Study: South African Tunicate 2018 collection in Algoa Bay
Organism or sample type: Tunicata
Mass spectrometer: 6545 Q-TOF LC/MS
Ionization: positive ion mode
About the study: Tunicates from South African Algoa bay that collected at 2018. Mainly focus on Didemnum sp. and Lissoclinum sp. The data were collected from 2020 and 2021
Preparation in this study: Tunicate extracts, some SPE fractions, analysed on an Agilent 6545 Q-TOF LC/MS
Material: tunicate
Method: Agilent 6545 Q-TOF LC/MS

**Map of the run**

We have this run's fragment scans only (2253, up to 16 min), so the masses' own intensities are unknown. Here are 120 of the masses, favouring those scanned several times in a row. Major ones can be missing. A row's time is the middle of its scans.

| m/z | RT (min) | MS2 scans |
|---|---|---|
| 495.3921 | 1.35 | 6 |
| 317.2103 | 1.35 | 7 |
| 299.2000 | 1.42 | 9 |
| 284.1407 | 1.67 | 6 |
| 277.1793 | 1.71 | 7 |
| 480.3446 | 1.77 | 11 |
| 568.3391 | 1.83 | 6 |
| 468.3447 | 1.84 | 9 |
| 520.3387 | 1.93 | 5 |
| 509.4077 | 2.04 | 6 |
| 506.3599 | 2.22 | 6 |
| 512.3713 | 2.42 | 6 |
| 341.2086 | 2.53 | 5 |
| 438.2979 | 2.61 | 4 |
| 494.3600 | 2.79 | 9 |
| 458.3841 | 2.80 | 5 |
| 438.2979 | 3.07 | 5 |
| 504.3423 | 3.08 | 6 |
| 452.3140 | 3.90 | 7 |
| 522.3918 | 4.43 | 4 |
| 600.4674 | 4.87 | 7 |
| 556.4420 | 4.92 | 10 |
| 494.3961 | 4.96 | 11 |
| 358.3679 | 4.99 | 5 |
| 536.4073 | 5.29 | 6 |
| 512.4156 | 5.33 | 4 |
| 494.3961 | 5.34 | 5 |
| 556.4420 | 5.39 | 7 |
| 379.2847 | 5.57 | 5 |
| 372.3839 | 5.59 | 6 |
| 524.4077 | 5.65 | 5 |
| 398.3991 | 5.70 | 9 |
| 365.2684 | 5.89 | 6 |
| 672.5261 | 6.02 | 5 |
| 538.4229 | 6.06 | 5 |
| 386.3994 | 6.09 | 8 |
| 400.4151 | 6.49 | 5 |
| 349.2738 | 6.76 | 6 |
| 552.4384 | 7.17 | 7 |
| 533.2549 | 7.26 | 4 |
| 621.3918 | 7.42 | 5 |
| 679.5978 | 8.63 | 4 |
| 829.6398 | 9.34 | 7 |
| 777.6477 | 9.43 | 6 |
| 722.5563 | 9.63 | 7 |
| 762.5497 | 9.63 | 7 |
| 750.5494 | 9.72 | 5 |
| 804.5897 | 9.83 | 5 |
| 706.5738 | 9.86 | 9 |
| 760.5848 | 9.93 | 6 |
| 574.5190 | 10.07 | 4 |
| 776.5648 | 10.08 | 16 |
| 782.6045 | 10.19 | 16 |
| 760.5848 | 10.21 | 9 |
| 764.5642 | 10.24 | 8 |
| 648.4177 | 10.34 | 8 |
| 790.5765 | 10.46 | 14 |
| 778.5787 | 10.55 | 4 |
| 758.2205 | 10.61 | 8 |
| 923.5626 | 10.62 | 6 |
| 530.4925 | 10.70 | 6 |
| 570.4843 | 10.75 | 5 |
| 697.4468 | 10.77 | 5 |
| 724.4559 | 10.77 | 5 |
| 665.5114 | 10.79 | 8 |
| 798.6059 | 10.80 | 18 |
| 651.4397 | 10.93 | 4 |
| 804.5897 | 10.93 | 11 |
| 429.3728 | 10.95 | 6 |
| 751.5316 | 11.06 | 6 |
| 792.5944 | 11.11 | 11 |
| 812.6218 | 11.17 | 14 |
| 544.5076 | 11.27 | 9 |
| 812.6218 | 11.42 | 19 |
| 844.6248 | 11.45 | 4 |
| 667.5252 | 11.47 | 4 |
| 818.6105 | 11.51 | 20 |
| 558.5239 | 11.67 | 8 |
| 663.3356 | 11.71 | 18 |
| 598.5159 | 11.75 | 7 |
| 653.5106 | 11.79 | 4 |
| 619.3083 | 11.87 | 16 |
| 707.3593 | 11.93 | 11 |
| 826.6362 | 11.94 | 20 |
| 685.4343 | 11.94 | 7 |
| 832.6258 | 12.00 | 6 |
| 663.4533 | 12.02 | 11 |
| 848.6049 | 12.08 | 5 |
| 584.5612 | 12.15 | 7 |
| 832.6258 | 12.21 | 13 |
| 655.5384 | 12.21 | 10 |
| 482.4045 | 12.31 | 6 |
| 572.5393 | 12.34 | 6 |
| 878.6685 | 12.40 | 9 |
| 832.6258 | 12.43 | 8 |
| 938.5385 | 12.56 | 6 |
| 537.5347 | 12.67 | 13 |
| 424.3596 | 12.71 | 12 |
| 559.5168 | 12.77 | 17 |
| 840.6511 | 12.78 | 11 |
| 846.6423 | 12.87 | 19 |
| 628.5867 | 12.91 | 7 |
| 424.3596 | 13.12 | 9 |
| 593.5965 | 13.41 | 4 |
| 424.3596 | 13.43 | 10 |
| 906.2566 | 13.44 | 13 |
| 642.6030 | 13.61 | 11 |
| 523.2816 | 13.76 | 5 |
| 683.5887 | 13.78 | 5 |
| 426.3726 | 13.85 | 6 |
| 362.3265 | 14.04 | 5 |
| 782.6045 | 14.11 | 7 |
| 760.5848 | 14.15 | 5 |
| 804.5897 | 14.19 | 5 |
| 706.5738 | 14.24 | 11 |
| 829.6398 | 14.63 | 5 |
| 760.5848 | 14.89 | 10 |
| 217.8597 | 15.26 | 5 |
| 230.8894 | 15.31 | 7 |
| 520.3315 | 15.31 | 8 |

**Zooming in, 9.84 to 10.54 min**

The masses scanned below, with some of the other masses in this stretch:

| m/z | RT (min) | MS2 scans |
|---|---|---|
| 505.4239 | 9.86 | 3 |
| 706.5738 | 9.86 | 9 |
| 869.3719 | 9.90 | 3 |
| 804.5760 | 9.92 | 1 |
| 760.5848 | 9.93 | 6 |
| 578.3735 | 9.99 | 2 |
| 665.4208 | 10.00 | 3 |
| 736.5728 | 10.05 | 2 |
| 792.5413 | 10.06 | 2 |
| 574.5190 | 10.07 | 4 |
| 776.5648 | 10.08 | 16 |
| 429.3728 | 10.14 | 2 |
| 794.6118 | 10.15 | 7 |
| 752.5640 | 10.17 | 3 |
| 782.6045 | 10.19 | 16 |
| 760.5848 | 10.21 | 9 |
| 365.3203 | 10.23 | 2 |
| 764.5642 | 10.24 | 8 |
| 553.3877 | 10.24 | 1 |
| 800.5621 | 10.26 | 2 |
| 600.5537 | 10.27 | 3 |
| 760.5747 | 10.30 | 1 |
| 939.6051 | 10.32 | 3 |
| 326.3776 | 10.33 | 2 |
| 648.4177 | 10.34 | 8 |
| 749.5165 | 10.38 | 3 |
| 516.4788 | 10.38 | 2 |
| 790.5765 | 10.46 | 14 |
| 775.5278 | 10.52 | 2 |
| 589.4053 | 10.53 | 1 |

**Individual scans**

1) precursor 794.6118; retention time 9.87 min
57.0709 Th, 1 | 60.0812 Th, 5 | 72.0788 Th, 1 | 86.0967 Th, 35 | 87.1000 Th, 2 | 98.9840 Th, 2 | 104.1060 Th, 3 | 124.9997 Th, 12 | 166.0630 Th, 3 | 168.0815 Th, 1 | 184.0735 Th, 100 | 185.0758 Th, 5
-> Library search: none. No formula scored well. Fragments with one fitting formula: 86.0967 C5H12N+, 60.0812 C3H10N+.

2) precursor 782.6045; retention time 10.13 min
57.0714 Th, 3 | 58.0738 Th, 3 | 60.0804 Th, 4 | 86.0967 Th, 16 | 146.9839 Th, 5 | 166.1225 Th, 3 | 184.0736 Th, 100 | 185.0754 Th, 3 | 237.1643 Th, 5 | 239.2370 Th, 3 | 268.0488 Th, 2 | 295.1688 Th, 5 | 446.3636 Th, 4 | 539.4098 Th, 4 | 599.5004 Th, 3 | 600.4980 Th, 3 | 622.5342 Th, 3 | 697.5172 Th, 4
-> Ion formula probably C45H85NO7P+. Confidence 0.85.
Peaks:
- 86.0967 = C5H12N+
- 146.9839 = C4H4O4P+
- 184.0736 = C5H15NO4P+
- 237.1643 = C18H21+
- 295.1688 = C20H23O2+
- 446.3636 = C28H48NO3+

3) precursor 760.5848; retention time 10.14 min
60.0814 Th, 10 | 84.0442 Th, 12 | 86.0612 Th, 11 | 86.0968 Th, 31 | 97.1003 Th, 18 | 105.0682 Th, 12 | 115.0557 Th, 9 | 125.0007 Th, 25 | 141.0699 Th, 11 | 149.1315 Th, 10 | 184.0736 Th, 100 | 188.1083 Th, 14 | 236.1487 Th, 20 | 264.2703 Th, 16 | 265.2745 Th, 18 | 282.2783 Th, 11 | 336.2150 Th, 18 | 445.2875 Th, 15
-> Level 3: PC 34:1 | C42H82NO8P | [M+H]+.
Peaks:
- 60.0814 = C3H10N+
- 84.0442 = C4H6NO+
- 86.0968 = C5H12N+
- 97.1003 = C7H13+
- 141.0699 = C11H9+
- 149.1315 = C11H17+
- 184.0736 = C5H15NO4P+
- 236.1487 = C10H22NO5+
- 282.2783 = C18H36NO+
- 336.2150 = C19H30NO4+

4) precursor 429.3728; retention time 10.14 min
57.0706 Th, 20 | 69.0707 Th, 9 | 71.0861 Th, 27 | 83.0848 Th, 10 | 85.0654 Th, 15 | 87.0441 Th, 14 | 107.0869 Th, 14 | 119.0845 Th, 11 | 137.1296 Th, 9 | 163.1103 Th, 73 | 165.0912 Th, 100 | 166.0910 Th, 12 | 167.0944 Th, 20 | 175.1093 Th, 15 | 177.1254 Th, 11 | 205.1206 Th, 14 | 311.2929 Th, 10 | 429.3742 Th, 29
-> The ion is C29H49O2+. Confidence 0.98.
Peaks:
- 57.0706 = C4H9+
- 71.0861 = C5H11+
- 83.0848 = C6H11+
- 85.0654 = C5H9O+
- 87.0441 = C4H7O2+
- 119.0845 = C9H11+
- 163.1103 = C11H15O+
- 165.0912 = C10H13O2+
- 205.1206 = C13H17O2+
- 311.2929 = C20H39O2+
- 429.3742 = precursor

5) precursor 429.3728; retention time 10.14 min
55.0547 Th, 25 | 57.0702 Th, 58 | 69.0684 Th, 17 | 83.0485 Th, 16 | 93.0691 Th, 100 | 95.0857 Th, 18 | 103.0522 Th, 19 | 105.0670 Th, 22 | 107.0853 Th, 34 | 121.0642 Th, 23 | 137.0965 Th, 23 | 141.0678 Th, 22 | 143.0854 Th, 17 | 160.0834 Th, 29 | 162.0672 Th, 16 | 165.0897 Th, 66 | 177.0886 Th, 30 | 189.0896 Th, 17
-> The ion is C29H49O2+. Confidence 0.97.
Peaks:
- 55.0547 = C4H7+
- 57.0702 = C4H9+
- 83.0485 = C5H7O+
- 93.0691 = C7H9+
- 95.0857 = C7H11+
- 107.0853 = C8H11+
- 121.0642 = C8H9O+
- 137.0965 = C9H13O+
- 143.0854 = C11H11+
- 162.0672 = C10H10O2+•
- 165.0897 = C10H13O2+
- 189.0896 = C12H13O2+

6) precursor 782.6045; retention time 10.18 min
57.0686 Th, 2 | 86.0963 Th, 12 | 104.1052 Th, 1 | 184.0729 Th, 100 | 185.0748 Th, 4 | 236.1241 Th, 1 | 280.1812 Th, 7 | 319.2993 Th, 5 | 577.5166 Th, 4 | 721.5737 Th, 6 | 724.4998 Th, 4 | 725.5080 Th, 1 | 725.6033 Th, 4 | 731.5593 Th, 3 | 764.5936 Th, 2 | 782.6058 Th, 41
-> Ion formula probably C45H85NO7P+. Confidence 0.85.
Peaks:
- 86.0963 = C5H12N+
- 184.0729 = C5H15NO4P+
- 319.2993 = C22H39O+
- 782.6058 = precursor

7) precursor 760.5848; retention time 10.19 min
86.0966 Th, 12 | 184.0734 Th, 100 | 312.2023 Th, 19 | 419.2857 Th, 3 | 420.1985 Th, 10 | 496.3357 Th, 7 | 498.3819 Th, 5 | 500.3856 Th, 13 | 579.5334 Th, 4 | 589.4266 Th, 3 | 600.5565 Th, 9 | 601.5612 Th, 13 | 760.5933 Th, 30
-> phosphatidylcholine; PC 34:1; C42H82NO8P; [M+H]+.
Peaks:
- 86.0966 = C5H12N+
- 184.0734 = C5H15NO4P+
- 496.3357 = C24H51NO7P+
- 500.3856 = C28H55NO4P+
- 579.5334 = C37H71O4+
- 600.5565 = C36H74NO5+

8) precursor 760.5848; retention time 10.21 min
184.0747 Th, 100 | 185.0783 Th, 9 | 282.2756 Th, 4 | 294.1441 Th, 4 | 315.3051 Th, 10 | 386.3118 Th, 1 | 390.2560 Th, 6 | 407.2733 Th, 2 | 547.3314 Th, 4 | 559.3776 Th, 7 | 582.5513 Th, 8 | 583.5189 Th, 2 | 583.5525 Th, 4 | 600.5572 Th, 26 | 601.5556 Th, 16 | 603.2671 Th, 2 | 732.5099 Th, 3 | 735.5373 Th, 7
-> Ion C42H83NO8P+, likely [M+H]+ of C42H82NO8P; structure open. Confidence 0.97.
Peaks:
- 184.0747 = C12H10NO+
- 315.3051 = C23H39+
- 600.5572 = C36H74NO5+
- 601.5556 = C40H73O3+

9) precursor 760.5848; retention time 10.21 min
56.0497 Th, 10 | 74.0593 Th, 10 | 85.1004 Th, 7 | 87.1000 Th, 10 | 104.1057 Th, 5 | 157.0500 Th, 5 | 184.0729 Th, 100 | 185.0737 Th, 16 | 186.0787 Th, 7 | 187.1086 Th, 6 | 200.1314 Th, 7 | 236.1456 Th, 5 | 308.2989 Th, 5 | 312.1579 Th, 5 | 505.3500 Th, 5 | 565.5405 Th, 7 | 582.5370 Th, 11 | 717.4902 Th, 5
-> Level 3: PC 34:1 | C42H82NO8P | [M+H]+.
Peaks:
- 56.0497 = C3H6N+
- 74.0593 = C3H8NO+
- 85.1004 = C6H13+
- 157.0500 = C7H9O4+
- 184.0729 = C5H15NO4P+

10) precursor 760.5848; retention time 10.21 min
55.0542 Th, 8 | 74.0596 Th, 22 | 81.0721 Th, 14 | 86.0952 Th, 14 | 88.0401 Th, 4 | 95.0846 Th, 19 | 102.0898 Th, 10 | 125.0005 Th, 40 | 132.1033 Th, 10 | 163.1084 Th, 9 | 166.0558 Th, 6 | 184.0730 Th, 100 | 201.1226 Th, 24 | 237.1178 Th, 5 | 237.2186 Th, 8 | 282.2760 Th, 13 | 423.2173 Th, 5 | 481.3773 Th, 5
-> Level 3: PC 34:1 | C42H82NO8P | [M+H]+.
Peaks:
- 55.0542 = C4H7+
- 74.0596 = C3H8NO+
- 86.0952 = C5H12N+
- 95.0846 = C7H11+
- 184.0730 = C5H15NO4P+
- 481.3773 = C29H54O3P+

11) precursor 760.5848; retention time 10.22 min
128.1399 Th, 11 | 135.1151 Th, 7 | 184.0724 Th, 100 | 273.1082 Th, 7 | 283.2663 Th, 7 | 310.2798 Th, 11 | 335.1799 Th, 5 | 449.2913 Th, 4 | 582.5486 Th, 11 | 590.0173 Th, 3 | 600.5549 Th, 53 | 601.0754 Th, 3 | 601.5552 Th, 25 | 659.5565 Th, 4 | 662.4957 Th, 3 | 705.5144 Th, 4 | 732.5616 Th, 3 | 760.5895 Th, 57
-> PC 34:1, C42H82NO8P, [M+H]+; phosphatidylcholine by its class-specific fragments.
Peaks:
- 184.0724 = C5H15NO4P+
- 273.1082 = C9H22O7P+
- 600.5549 = C36H74NO5+
- 601.5552 = C40H73O3+
- 659.5565 = C42H75O5+
- 760.5895 = precursor

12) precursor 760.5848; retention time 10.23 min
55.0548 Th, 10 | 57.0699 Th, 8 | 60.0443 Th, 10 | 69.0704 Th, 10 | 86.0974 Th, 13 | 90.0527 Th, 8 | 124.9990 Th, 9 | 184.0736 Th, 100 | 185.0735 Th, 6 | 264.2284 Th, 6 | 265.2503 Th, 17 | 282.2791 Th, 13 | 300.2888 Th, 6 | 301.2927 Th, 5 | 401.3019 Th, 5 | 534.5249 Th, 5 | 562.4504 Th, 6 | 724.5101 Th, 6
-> Level 3: PC 34:1 | C42H82NO8P | [M+H]+.
Peaks:
- 55.0548 = C4H7+
- 57.0699 = C4H9+
- 60.0443 = C2H6NO+
- 69.0704 = C5H9+
- 124.9990 = C2H6O4P+
- 184.0736 = C5H15NO4P+
- 265.2503 = C18H33O+
- 282.2791 = C18H36NO+
- 300.2888 = C18H38NO2+
- 401.3019 = C26H41O3+
- 534.5249 = C35H68NO2+

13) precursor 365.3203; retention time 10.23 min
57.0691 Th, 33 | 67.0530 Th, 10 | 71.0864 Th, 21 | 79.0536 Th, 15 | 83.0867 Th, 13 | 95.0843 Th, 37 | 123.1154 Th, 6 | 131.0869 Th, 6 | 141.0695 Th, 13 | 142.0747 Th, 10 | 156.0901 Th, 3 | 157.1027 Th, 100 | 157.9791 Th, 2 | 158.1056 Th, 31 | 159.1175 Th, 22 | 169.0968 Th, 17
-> Ion formula probably C27H41+.

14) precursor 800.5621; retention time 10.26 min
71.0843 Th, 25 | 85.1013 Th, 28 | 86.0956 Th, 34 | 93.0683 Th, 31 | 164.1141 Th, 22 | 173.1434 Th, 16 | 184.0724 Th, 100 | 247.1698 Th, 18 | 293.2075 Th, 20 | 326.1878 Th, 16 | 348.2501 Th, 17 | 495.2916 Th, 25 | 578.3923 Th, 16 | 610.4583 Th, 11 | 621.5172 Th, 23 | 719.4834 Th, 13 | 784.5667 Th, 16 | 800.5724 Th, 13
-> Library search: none. No formula scored well. Fragments with one fitting formula: 86.0956 C5H12N+, 85.1013 C6H13+, 71.0843 C5H11+.

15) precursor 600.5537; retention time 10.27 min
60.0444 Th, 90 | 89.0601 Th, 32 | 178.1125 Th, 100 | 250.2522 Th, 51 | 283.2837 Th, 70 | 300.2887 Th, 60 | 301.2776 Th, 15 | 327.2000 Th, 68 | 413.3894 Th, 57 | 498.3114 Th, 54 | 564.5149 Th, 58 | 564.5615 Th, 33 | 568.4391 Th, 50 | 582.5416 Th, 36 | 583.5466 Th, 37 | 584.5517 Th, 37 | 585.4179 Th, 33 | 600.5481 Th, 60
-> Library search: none. No formula scored well. Losses from the precursor: H2O to 582.5416. Fragments with one fitting formula: 89.0601 C4H9O2+, 60.0444 C2H6NO+. Commonly read as 89.0601 (polyethylene glycol unit), though other structures fit.

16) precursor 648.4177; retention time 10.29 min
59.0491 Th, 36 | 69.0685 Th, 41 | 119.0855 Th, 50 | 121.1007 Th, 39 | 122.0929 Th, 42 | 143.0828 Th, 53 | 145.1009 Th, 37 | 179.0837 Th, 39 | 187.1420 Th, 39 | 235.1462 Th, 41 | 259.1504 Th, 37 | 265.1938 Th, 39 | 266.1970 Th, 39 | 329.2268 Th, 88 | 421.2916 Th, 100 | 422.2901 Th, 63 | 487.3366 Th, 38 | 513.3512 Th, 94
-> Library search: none. No formula scored well. Fragments with one fitting formula: 145.1009 C11H13+, 121.1007 C9H13+, 119.0855 C9H11+, 59.0491 C3H7O+.

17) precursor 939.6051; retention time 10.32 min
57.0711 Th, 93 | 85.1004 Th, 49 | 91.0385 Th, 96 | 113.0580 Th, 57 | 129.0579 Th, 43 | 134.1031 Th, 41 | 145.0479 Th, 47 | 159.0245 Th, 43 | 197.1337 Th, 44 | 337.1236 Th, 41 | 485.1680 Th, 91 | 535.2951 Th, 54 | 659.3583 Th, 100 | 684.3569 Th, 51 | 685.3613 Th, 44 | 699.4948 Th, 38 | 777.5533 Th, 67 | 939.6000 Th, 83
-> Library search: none. No formula scored well. Losses from the precursor: C6H10O5 to 777.5533. Fragments with one fitting formula: 91.0385 C3H7O3+, 85.1004 C6H13+.

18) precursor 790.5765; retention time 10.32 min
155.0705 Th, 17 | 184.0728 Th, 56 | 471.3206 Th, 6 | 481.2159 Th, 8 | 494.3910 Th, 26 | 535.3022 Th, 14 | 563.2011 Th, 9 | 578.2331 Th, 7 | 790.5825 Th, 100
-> Level 3: PC O-38:7 | C46H80NO7P | [M+H]+.
Peaks:
- 155.0705 = C8H11O3+
- 184.0728 = C5H15NO4P+
- 471.3206 = C26H48O5P+
- 535.3022 = C29H46NO6P+•

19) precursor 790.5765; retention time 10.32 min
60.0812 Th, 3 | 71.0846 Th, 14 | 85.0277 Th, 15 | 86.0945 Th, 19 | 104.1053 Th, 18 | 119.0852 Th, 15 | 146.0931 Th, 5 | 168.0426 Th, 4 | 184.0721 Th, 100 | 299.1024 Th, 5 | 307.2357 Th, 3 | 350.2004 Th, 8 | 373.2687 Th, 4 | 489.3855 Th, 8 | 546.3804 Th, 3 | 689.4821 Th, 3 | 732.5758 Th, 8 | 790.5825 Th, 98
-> [M+H]+ of PC O-38:7, C46H80NO7P (rule-based lipid annotation).
Peaks:
- 71.0846 = C5H11+
- 85.0277 = C4H5O2+
- 119.0852 = C9H11+
- 184.0721 = C5H15NO4P+
- 299.1024 = C14H20O5P+

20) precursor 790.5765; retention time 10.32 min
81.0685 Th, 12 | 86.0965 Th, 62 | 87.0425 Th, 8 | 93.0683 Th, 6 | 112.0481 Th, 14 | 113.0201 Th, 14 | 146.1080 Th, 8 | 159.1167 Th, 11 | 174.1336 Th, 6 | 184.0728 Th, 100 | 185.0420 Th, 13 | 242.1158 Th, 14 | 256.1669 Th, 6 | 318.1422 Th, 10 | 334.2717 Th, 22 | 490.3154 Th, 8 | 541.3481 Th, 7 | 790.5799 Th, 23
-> [M+H]+ of PC O-38:7, C46H80NO7P (rule-based lipid annotation).
Peaks:
- 86.0965 = C5H12N+
- 159.1167 = C12H15+
- 184.0728 = C5H15NO4P+
- 256.1669 = C10H27NO4P+
- 334.2717 = C21H36NO2+
- 790.5799 = precursor

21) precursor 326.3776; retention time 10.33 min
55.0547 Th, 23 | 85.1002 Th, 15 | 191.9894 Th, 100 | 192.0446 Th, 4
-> Ion formula probably C22H48N+. Much of the strong signal is not assigned to this ion.

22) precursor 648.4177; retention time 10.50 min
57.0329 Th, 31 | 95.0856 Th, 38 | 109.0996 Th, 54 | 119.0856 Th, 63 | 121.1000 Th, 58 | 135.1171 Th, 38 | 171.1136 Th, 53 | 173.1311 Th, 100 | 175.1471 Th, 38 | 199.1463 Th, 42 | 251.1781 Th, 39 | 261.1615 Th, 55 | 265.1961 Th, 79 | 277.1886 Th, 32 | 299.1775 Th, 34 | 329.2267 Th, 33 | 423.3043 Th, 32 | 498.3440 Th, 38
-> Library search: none. No formula scored well. Fragments with one fitting formula: 173.1311 C13H17+, 135.1171 C10H15+, 121.1000 C9H13+, 119.0856 C9H11+, 95.0856 C7H11+, 57.0329 C3H5O+.

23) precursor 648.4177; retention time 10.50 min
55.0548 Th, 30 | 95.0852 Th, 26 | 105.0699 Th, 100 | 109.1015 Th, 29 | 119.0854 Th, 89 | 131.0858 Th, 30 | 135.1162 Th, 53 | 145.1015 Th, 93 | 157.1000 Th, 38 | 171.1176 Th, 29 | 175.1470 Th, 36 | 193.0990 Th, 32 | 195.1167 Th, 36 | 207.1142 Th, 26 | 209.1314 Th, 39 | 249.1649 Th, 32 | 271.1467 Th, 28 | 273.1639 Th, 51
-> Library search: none. No formula scored well. Fragments with one fitting formula: 157.1000 C12H13+, 145.1015 C11H13+, 135.1162 C10H15+, 131.0858 C10H11+, 119.0854 C9H11+, 109.1015 C8H13+, 105.0699 C8H9+, 95.0852 C7H11+, 55.0548 C4H7+.

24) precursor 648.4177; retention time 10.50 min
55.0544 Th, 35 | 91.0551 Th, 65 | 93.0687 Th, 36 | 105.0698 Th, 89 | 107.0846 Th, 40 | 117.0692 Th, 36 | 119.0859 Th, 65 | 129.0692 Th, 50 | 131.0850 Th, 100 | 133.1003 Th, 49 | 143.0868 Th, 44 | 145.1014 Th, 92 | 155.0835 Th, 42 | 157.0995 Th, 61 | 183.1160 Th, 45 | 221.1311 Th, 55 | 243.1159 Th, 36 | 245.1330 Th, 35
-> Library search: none. No formula scored well. Fragments with one fitting formula: 145.1014 C11H13+, 133.1003 C10H13+, 131.0850 C10H11+, 129.0692 C10H9+, 119.0859 C9H11+, 117.0692 C9H9+, 107.0846 C8H11+, 105.0698 C8H9+, 93.0687 C7H9+, 55.0544 C4H7+.

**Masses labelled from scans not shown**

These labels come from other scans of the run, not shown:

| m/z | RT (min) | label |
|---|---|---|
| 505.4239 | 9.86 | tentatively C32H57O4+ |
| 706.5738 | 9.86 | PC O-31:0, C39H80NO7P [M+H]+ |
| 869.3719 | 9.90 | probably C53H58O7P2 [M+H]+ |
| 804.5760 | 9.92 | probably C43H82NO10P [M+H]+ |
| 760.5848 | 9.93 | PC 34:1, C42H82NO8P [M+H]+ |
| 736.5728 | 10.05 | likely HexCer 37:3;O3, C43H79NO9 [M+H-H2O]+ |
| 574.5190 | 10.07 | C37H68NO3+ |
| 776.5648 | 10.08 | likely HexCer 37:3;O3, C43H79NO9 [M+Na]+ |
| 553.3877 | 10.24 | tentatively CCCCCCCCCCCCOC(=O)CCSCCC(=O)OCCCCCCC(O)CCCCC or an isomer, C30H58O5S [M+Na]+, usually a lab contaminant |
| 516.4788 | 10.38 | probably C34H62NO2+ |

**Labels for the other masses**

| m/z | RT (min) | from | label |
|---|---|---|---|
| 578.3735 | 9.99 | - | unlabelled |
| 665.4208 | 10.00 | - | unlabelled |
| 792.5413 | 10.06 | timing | probably [M+K]+ of the molecule that gives 776.5648 (likely HexCer 37:3;O3) |
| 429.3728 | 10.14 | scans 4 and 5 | C29H49O2+ |
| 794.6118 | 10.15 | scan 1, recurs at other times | unlabelled (perhaps background, or a peak's tail) |
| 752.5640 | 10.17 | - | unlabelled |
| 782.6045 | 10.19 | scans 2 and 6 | tentatively C45H85NO7P+ |
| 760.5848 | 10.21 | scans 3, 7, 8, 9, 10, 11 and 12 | PC 34:1, C42H82NO8P [M+H]+ |
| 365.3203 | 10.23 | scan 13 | tentatively C27H41+ |
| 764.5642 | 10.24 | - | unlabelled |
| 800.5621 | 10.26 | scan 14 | unlabelled |
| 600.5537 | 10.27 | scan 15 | unlabelled |
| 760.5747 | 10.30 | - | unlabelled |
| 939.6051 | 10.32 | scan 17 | unlabelled |
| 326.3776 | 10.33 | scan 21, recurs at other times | tentatively C22H48N+ (the spectrum may be mixed) (perhaps background, or a peak's tail) |
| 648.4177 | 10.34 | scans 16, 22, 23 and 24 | unlabelled |
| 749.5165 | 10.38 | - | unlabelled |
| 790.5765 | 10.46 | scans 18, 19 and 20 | PC O-38:7, C46H80NO7P [M+H]+ |
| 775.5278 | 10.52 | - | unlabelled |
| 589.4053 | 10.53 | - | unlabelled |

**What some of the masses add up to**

- At 10.08 min, 2 masses probably come from one molecule, likely HexCer 37:3;O3 (C43H79NO9): 776.5648 [M+Na]+ and 792.5413 [M+K]+.